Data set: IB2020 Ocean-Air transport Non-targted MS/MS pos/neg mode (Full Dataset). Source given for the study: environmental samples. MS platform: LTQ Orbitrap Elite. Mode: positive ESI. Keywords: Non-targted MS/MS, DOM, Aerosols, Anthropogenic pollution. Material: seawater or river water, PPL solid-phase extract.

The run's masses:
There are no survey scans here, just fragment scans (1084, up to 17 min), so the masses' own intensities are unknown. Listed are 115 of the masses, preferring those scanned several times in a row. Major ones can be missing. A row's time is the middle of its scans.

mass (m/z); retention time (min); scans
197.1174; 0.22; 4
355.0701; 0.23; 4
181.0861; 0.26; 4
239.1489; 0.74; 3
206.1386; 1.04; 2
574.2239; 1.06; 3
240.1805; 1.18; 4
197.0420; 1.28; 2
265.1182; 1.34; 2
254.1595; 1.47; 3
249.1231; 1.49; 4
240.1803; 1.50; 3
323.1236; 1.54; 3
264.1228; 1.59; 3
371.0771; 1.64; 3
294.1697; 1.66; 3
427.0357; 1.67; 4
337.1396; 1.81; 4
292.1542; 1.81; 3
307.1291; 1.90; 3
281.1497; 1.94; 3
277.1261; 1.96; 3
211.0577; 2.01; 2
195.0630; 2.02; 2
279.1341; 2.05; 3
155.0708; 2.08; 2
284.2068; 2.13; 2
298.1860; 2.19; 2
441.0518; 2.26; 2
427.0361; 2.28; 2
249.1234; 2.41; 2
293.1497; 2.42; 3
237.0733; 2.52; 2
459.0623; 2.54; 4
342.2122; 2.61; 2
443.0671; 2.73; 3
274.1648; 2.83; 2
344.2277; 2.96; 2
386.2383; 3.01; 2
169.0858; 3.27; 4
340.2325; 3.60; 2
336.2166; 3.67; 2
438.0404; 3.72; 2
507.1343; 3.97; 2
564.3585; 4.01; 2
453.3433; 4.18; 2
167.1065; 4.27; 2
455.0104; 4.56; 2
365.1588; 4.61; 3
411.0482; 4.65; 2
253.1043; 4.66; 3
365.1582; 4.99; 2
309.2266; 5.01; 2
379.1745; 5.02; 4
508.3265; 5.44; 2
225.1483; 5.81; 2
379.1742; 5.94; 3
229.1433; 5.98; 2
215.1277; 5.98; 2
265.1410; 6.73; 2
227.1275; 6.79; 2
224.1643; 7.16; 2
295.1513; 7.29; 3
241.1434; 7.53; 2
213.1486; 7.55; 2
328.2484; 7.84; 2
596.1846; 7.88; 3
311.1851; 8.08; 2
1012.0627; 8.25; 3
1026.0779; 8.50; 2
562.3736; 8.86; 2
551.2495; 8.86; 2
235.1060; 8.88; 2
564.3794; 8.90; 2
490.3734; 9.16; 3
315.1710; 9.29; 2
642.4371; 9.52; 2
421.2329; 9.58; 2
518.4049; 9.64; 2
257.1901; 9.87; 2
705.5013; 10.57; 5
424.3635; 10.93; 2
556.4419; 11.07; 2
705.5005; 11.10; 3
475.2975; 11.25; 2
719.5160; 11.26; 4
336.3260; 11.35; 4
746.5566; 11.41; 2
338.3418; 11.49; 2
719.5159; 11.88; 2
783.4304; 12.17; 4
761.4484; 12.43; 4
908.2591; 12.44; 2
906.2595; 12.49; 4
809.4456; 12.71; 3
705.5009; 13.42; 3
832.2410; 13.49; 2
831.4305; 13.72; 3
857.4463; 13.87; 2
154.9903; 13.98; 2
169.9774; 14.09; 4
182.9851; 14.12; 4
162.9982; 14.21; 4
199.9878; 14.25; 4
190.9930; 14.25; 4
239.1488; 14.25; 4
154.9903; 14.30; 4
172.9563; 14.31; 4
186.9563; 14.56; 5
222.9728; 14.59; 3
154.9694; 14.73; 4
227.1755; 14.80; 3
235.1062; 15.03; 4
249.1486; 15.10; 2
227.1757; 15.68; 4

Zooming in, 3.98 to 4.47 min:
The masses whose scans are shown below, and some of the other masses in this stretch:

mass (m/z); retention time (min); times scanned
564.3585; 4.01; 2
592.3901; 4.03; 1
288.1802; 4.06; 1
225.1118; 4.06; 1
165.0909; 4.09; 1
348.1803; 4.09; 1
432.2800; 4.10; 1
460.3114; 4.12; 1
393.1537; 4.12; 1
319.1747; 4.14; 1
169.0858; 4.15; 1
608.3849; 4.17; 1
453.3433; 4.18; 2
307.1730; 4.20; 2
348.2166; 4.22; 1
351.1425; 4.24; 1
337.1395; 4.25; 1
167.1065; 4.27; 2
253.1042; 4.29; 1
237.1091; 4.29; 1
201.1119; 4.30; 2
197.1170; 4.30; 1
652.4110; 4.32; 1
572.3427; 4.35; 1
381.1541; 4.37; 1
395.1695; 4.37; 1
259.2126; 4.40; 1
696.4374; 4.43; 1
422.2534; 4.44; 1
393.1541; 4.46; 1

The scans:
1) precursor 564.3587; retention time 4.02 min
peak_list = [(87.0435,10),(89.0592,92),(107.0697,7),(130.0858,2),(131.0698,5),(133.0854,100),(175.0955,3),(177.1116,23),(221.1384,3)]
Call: Tentative: dodecaethylene glycol (C24H50O13, [M+NH4]+), C(COCCO)OCCOCCOCCOCCOCCOCCOCCOCCOCCOCCO, or a close isomer. Belongs to Organic oxygen compounds / Organooxygen compounds.
Annotated peaks: 87.0435 C4H7O2+; 89.0592 C4H9O2+; 131.0698 C6H11O3+; 133.0854 C6H13O3+; 175.0955 C8H15O4+; 177.1116 C8H17O4+; 221.1384 C10H21O5+

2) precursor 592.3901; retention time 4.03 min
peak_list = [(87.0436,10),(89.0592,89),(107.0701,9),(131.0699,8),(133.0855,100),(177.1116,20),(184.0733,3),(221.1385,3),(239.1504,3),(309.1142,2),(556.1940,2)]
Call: C26H58NO13+; most likely C26H54O13 as [M+NH4]+. No structure assigned. Class: Organooxygen compounds.
Annotated peaks: 87.0436 C4H7O2+; 89.0592 C4H9O2+; 107.0701 C4H11O3+; 131.0699 C6H11O3+; 133.0855 C6H13O3+; 177.1116 C8H17O4+
Chance of each structure for C26H54O13 [M+NH4]+: CCOCCOCCOCCOCCOCCOCCOCCOCCOCCOCCOCCOCCO (0.43); OCCOCCOCCOCCOCCOCCCCOCCOCCOCCOCCOCCOCCO (0.05); none of these (0.52)

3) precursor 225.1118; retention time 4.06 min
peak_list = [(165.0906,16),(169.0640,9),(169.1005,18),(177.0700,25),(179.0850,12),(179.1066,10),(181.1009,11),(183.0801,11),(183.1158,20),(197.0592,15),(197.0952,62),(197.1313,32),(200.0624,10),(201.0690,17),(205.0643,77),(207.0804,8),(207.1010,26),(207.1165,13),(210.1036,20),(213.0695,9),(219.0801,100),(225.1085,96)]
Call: The ion is C12H17O4+. A better scan would help confirm this.

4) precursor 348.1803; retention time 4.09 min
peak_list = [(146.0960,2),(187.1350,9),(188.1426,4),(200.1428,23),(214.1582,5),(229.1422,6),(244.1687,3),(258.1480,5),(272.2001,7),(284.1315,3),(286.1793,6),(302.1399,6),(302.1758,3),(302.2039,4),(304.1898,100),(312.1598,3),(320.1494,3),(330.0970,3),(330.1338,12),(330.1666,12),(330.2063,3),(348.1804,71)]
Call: Ion formula probably C19H26NO5+.
Annotated peaks: 200.1428 C14H18N+; 214.1582 C15H20N+; 229.1422 C12H21O4+; 258.1480 C16H20NO2+ loss of C3H6O3; 286.1793 C18H24NO2+ loss of CH2O3; 304.1898 C18H26NO3+ loss of CO2; 348.1804 precursor

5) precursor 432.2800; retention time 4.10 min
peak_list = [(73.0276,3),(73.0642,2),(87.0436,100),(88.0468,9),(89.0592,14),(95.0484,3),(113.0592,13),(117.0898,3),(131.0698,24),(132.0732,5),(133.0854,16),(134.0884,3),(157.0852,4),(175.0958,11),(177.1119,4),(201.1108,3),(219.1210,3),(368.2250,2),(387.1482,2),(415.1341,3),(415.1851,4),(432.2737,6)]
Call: Tentatively Nonaethylene glycol, OCCOCCOCCOCCOCCOCCOCCOCCOCCO (C18H38O10, [M+NH4]+). Class: Organooxygen compounds.
Annotated peaks: 87.0436 C4H7O2+; 89.0592 C4H9O2+; 113.0592 C6H9O2+; 131.0698 C6H11O3+; 133.0854 C6H13O3+; 157.0852 C8H13O3+; 175.0958 C8H15O4+; 432.2737 precursor
Chance of each structure for C18H38O10 [M+NH4]+: Nonaethylene glycol, OCCOCCOCCOCCOCCOCCOCCOCCOCCO (0.63); none of these (0.37)

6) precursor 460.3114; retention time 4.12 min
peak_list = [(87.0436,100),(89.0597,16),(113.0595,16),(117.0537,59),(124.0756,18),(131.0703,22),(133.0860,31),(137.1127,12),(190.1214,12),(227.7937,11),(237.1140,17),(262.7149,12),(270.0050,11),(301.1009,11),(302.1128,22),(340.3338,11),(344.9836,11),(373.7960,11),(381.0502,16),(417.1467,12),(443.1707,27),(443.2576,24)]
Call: C20H46NO10+; most likely C20H42O10 as [M+NH4]+. No structure assigned. Class: Organooxygen compounds. A better scan would help confirm this.
Annotated peaks: 87.0436 C4H7O2+; 89.0597 C4H9O2+; 113.0595 C6H9O2+; 117.0537 C5H9O3+; 131.0703 C6H11O3+; 133.0860 C6H13O3+; 190.1214 C12H16NO+

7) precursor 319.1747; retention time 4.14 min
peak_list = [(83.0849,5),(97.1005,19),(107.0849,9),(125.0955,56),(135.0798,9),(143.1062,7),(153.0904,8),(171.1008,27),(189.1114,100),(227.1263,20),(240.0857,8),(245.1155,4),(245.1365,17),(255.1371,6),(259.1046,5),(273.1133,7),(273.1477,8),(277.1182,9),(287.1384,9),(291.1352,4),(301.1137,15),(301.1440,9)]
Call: By mass alone: 171.1008 C9H15O3+, 143.1062 C8H15O2+, 125.0955 C8H13O+, 107.0849 C8H11+, 97.1005 C7H13+, 83.0849 C6H11+. Ranked ion formulas (unconfirmed): C15H27O7+, score 0.44. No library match.

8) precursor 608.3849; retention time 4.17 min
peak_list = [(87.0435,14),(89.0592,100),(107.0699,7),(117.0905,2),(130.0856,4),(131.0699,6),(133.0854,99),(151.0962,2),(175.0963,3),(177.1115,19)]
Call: Tentative: HO-PEG13-OH (C26H54O14, [M+NH4]+), OCCOCCOCCOCCOCCOCCOCCOCCOCCOCCOCCOCCOCCO, or a close isomer.
Annotated peaks: 87.0435 C4H7O2+; 89.0592 C4H9O2+; 117.0905 C6H13O2+; 133.0854 C6H13O3+; 177.1115 C8H17O4+

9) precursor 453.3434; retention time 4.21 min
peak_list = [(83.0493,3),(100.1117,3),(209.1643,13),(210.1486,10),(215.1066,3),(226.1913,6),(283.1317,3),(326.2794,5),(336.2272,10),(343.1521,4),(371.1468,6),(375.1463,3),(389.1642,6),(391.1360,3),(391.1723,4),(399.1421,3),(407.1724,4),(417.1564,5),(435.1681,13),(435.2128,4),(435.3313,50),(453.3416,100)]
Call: Tentatively O=C1CCCCC(=O)NCCCCCCNC(=O)CCCCC(=O)NCCCCCCN1 (C24H44N4O4, [M+H]+). Class: Lactams. A better scan would help confirm this.
Annotated peaks: 83.0493 C5H7O+; 100.1117 C6H14N+; 209.1643 C12H21N2O+; 210.1486 C12H20NO2+; 215.1066 C14H15O2+; 226.1913 C12H24N3O+; 326.2794 C18H36N3O2+; 336.2272 C18H30N3O3+; 435.3313 C24H43N4O3+ loss of H2O; 453.3416 precursor
Chance of each structure for C24H44N4O4 [M+H]+: O=C1CCCCC(=O)NCCCCCCNC(=O)CCCCC(=O)NCCCCCCN1 (0.59); O=C1CCCCCNC(=O)CCCCCNC(=O)CCCCCNC(=O)CCCCCN1 (0.07); none of these (0.34)

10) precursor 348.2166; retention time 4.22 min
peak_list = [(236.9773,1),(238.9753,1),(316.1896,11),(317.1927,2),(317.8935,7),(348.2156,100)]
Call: Ion formula probably C20H30NO4+.
Annotated peaks: 316.1896 C19H26NO3+ loss of CH4O; 348.2156 precursor

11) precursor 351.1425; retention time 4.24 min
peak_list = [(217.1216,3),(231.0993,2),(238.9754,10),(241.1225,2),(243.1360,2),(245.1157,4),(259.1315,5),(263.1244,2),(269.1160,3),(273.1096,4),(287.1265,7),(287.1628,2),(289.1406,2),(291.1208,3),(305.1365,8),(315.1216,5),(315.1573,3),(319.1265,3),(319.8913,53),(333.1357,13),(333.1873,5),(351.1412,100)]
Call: C18H23O7+; most likely C18H22O7 as [M+H]+. No structure assigned.

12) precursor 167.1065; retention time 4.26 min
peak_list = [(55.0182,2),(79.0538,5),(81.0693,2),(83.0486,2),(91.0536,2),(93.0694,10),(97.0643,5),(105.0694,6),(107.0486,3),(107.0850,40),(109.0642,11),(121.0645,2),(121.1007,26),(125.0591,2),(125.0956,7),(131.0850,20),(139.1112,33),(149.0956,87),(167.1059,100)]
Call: The ion is C10H15O2+.
Annotated peaks: 79.0538 C6H7+ loss of C4H8O2; 93.0694 C7H9+ loss of C3H6O2; 97.0643 C6H9O+ loss of C4H6O; 105.0694 C8H9+ loss of C2H6O2; 107.0850 C8H11+ loss of C2H4O2; 109.0642 C7H9O+ loss of C3H6O; 121.1007 C9H13+ loss of CH2O2; 125.0956 C8H13O+ loss of C2H2O; 131.0850 C10H11+ loss of 2 H2O; 139.1112 C9H15O+ loss of CO; 149.0956 C10H13O+ loss of H2O; 167.1059 precursor

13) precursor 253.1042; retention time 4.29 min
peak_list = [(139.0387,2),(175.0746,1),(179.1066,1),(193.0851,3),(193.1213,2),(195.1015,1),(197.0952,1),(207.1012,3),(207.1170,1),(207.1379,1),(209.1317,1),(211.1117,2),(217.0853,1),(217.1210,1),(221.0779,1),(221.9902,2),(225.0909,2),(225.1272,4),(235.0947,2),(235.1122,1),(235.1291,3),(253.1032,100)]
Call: Ion formula probably C11H18NaO5+. Another ion of the same compound would help confirm this.

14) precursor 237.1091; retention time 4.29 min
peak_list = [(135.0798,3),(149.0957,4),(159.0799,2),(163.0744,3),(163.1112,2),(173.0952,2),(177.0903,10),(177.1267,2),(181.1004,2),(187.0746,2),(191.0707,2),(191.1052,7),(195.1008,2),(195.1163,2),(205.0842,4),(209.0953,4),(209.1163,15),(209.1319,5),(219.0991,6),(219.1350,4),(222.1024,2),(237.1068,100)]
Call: No formula scored well. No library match.

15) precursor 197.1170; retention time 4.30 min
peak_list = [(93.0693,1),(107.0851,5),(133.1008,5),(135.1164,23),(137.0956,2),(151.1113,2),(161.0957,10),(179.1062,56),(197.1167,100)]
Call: [M+H]+, C11H16O3, CC1(C)CC(O)CC2(C)OC(=O)C=C12, Loliolide [level 2]. Belongs to Organoheterocyclic compounds / Benzofurans.
Annotated peaks: 93.0693 C7H9+; 107.0851 C8H11+ loss of C3H6O3; 133.1008 C10H13+ loss of CH2O2 + H2O; 135.1164 C10H15+ loss of CH2O3; 137.0956 C9H13O+ loss of C2H4O2; 151.1113 C10H15O+ loss of CH2O2; 161.0957 C11H13O+ loss of 2 H2O; 179.1062 C11H15O2+ loss of H2O; 197.1167 precursor

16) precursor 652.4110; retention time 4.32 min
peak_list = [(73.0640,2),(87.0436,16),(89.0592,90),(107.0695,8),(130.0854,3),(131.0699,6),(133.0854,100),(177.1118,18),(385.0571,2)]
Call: [M+NH4]+ of C28H58O15. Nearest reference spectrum HO-PEG14-OH, OCCOCCOCCOCCOCCOCCOCCOCCOCCOCCOCCOCCOCCOCCO; the fit is partial, so an isomer is as likely.
Annotated peaks: 73.0640 C4H9O+; 87.0436 C4H7O2+; 89.0592 C4H9O2+; 131.0699 C6H11O3+; 133.0854 C6H13O3+; 177.1118 C8H17O4+

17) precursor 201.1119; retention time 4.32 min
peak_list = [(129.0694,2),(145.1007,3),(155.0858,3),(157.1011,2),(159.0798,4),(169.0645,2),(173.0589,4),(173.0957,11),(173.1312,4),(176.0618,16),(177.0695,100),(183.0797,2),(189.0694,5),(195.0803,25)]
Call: Ion formula probably C10H17O4+. Another ion of the same compound would help confirm this.

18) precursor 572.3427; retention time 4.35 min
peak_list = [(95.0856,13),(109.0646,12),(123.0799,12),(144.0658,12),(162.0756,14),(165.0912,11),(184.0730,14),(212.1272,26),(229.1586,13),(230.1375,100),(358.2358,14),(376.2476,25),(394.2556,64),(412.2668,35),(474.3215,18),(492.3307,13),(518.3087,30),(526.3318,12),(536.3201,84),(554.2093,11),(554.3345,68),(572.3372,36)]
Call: Ion formula probably C29H50NO10+.
Annotated peaks: 95.0856 C7H11+; 109.0646 C7H9O+; 123.0799 C8H11O+; 144.0658 C6H10NO3+; 162.0756 C6H12NO4+; 165.0912 C10H13O2+; 212.1272 C11H18NO3+; 229.1586 C16H21O+; 230.1375 C11H20NO4+; 376.2476 C22H34NO4+; 394.2556 C22H36NO5+; 412.2668 C22H38NO6+; 492.3307 C28H46NO6+ loss of CH4O4; 518.3087 C29H44NO7+ loss of 3 H2O; 536.3201 C29H46NO8+ loss of 2 H2O; 572.3372 precursor

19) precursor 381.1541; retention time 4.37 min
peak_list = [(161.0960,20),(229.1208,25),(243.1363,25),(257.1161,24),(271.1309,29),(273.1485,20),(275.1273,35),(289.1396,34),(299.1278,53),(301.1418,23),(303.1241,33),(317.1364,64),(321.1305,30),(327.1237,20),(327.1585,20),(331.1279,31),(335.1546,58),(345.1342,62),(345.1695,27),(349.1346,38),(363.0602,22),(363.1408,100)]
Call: Precursor loses CH2O2 + H2O to 317.1364. No formula scored well. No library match.

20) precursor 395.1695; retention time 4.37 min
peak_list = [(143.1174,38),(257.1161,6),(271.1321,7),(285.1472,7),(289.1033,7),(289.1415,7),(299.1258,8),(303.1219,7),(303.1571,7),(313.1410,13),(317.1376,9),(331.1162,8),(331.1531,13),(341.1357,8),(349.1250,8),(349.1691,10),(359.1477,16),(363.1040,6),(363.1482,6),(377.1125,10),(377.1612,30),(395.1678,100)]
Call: C20H27O8+; most likely C20H26O8 as [M+H]+. No structure assigned.
Annotated peaks: 257.1161 C16H17O3+; 271.1321 C17H19O3+; 285.1472 C18H21O3+; 289.1415 C17H21O4+; 299.1258 C18H19O4+; 303.1219 C17H19O5+ loss of C3H8O3; 303.1571 C18H23O4+ loss of C2H4O4; 313.1410 C19H21O4+; 317.1376 C18H21O5+ loss of C2H6O3; 331.1162 C18H19O6+; 331.1531 C19H23O5+ loss of CH2O2 + H2O; 341.1357 C20H21O5+ loss of 3 H2O; 359.1477 C20H23O6+ loss of 2 H2O; 395.1678 precursor

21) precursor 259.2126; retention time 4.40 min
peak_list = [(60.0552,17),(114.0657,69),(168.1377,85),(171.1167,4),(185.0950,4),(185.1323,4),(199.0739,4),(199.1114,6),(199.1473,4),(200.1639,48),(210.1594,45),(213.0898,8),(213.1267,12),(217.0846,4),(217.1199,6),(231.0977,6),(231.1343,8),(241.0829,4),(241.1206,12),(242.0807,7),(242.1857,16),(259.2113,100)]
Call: C12H27N4O2+; most likely C12H26N4O2 as [M+H]+. No structure assigned.
Annotated peaks: 114.0657 C4H8N3O+; 168.1377 C10H18NO+ loss of C2H9N3O; 200.1639 C11H22NO2+ loss of CH5N3; 210.1594 C11H20N3O+; 242.1857 C12H24N3O2+ loss of NH3; 259.2113 precursor

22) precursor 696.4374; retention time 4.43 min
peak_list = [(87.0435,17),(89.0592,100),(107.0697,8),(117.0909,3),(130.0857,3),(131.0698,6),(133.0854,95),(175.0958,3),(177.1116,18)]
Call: [M+NH4]+ of C30H62O16, probably HO-PEG15-OH, OCCOCCOCCOCCOCCOCCOCCOCCOCCOCCOCCOCCOCCOCCOCCO.
Annotated peaks: 87.0435 C4H7O2+; 89.0592 C4H9O2+ from *CCOCCO; 107.0697 C4H11O3+ from *OCCOCCO; 131.0698 C6H11O3+; 133.0854 C6H13O3+ from *CCOCCOCCO; 177.1116 C8H17O4+ from *CCOCCOCCOCCO
Chance of each structure for C30H62O16 [M+NH4]+: HO-PEG15-OH, OCCOCCOCCOCCOCCOCCOCCOCCOCCOCCOCCOCCOCCOCCOCCO (0.89); none of these (0.11)

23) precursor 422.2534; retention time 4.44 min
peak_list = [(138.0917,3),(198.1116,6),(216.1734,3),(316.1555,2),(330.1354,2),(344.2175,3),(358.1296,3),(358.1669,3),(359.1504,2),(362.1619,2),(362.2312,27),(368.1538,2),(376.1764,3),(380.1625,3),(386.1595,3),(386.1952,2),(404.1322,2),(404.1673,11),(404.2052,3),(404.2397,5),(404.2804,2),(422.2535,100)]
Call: Ion formula probably C23H36NO6+.
Annotated peaks: 138.0917 C8H12NO+; 198.1116 C10H16NO3+; 216.1734 C15H22N+; 362.2312 C21H32NO4+ loss of C2H4O2; 404.2397 C23H34NO5+ loss of H2O; 422.2535 precursor

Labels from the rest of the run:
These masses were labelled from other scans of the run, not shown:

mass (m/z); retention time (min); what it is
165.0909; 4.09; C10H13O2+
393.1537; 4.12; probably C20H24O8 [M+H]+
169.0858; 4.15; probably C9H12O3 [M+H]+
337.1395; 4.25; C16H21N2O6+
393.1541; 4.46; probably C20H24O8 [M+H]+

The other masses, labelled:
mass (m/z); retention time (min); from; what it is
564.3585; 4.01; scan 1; tentatively dodecaethylene glycol or an isomer, C24H50O13 [M+NH4]+, usually a lab contaminant
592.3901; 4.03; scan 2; probably C26H54O13 [M+NH4]+, in a PEG-type series, so probably a contaminant
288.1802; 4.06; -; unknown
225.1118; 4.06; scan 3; probably C12H17O4+
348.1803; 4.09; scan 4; tentatively C19H26NO5+
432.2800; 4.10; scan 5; tentatively Nonaethylene glycol, C18H38O10 [M+NH4]+, usually a lab contaminant
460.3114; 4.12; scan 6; probably C20H42O10 [M+NH4]+, in a PEG-type series, so probably a contaminant
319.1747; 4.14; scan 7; unknown
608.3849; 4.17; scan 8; tentatively HO-PEG13-OH or an isomer, C26H54O14 [M+NH4]+, usually a lab contaminant
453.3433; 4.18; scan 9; tentatively O=C1CCCCC(=O)NCCCCCCNC(=O)CCCCC(=O)NCCCCCCN1, C24H44N4O4 [M+H]+, usually a lab contaminant
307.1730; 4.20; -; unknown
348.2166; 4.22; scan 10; tentatively C20H30NO4+
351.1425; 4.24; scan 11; probably C18H22O7 [M+H]+
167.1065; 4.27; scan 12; C10H15O2+
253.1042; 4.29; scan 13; tentatively C11H18NaO5+
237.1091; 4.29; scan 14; unknown
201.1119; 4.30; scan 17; tentatively C10H17O4+
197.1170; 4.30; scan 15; putatively Loliolide, C11H16O3 [M+H]+
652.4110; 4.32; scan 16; tentatively HO-PEG14-OH or an isomer, C28H58O15 [M+NH4]+, usually a lab contaminant
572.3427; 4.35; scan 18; tentatively C29H50NO10+
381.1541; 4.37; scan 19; unknown
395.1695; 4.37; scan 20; probably C20H26O8 [M+H]+
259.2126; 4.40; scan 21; probably C12H26N4O2 [M+H]+
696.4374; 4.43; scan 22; likely HO-PEG15-OH, C30H62O16 [M+NH4]+, usually a lab contaminant
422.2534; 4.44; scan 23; tentatively C23H36NO6+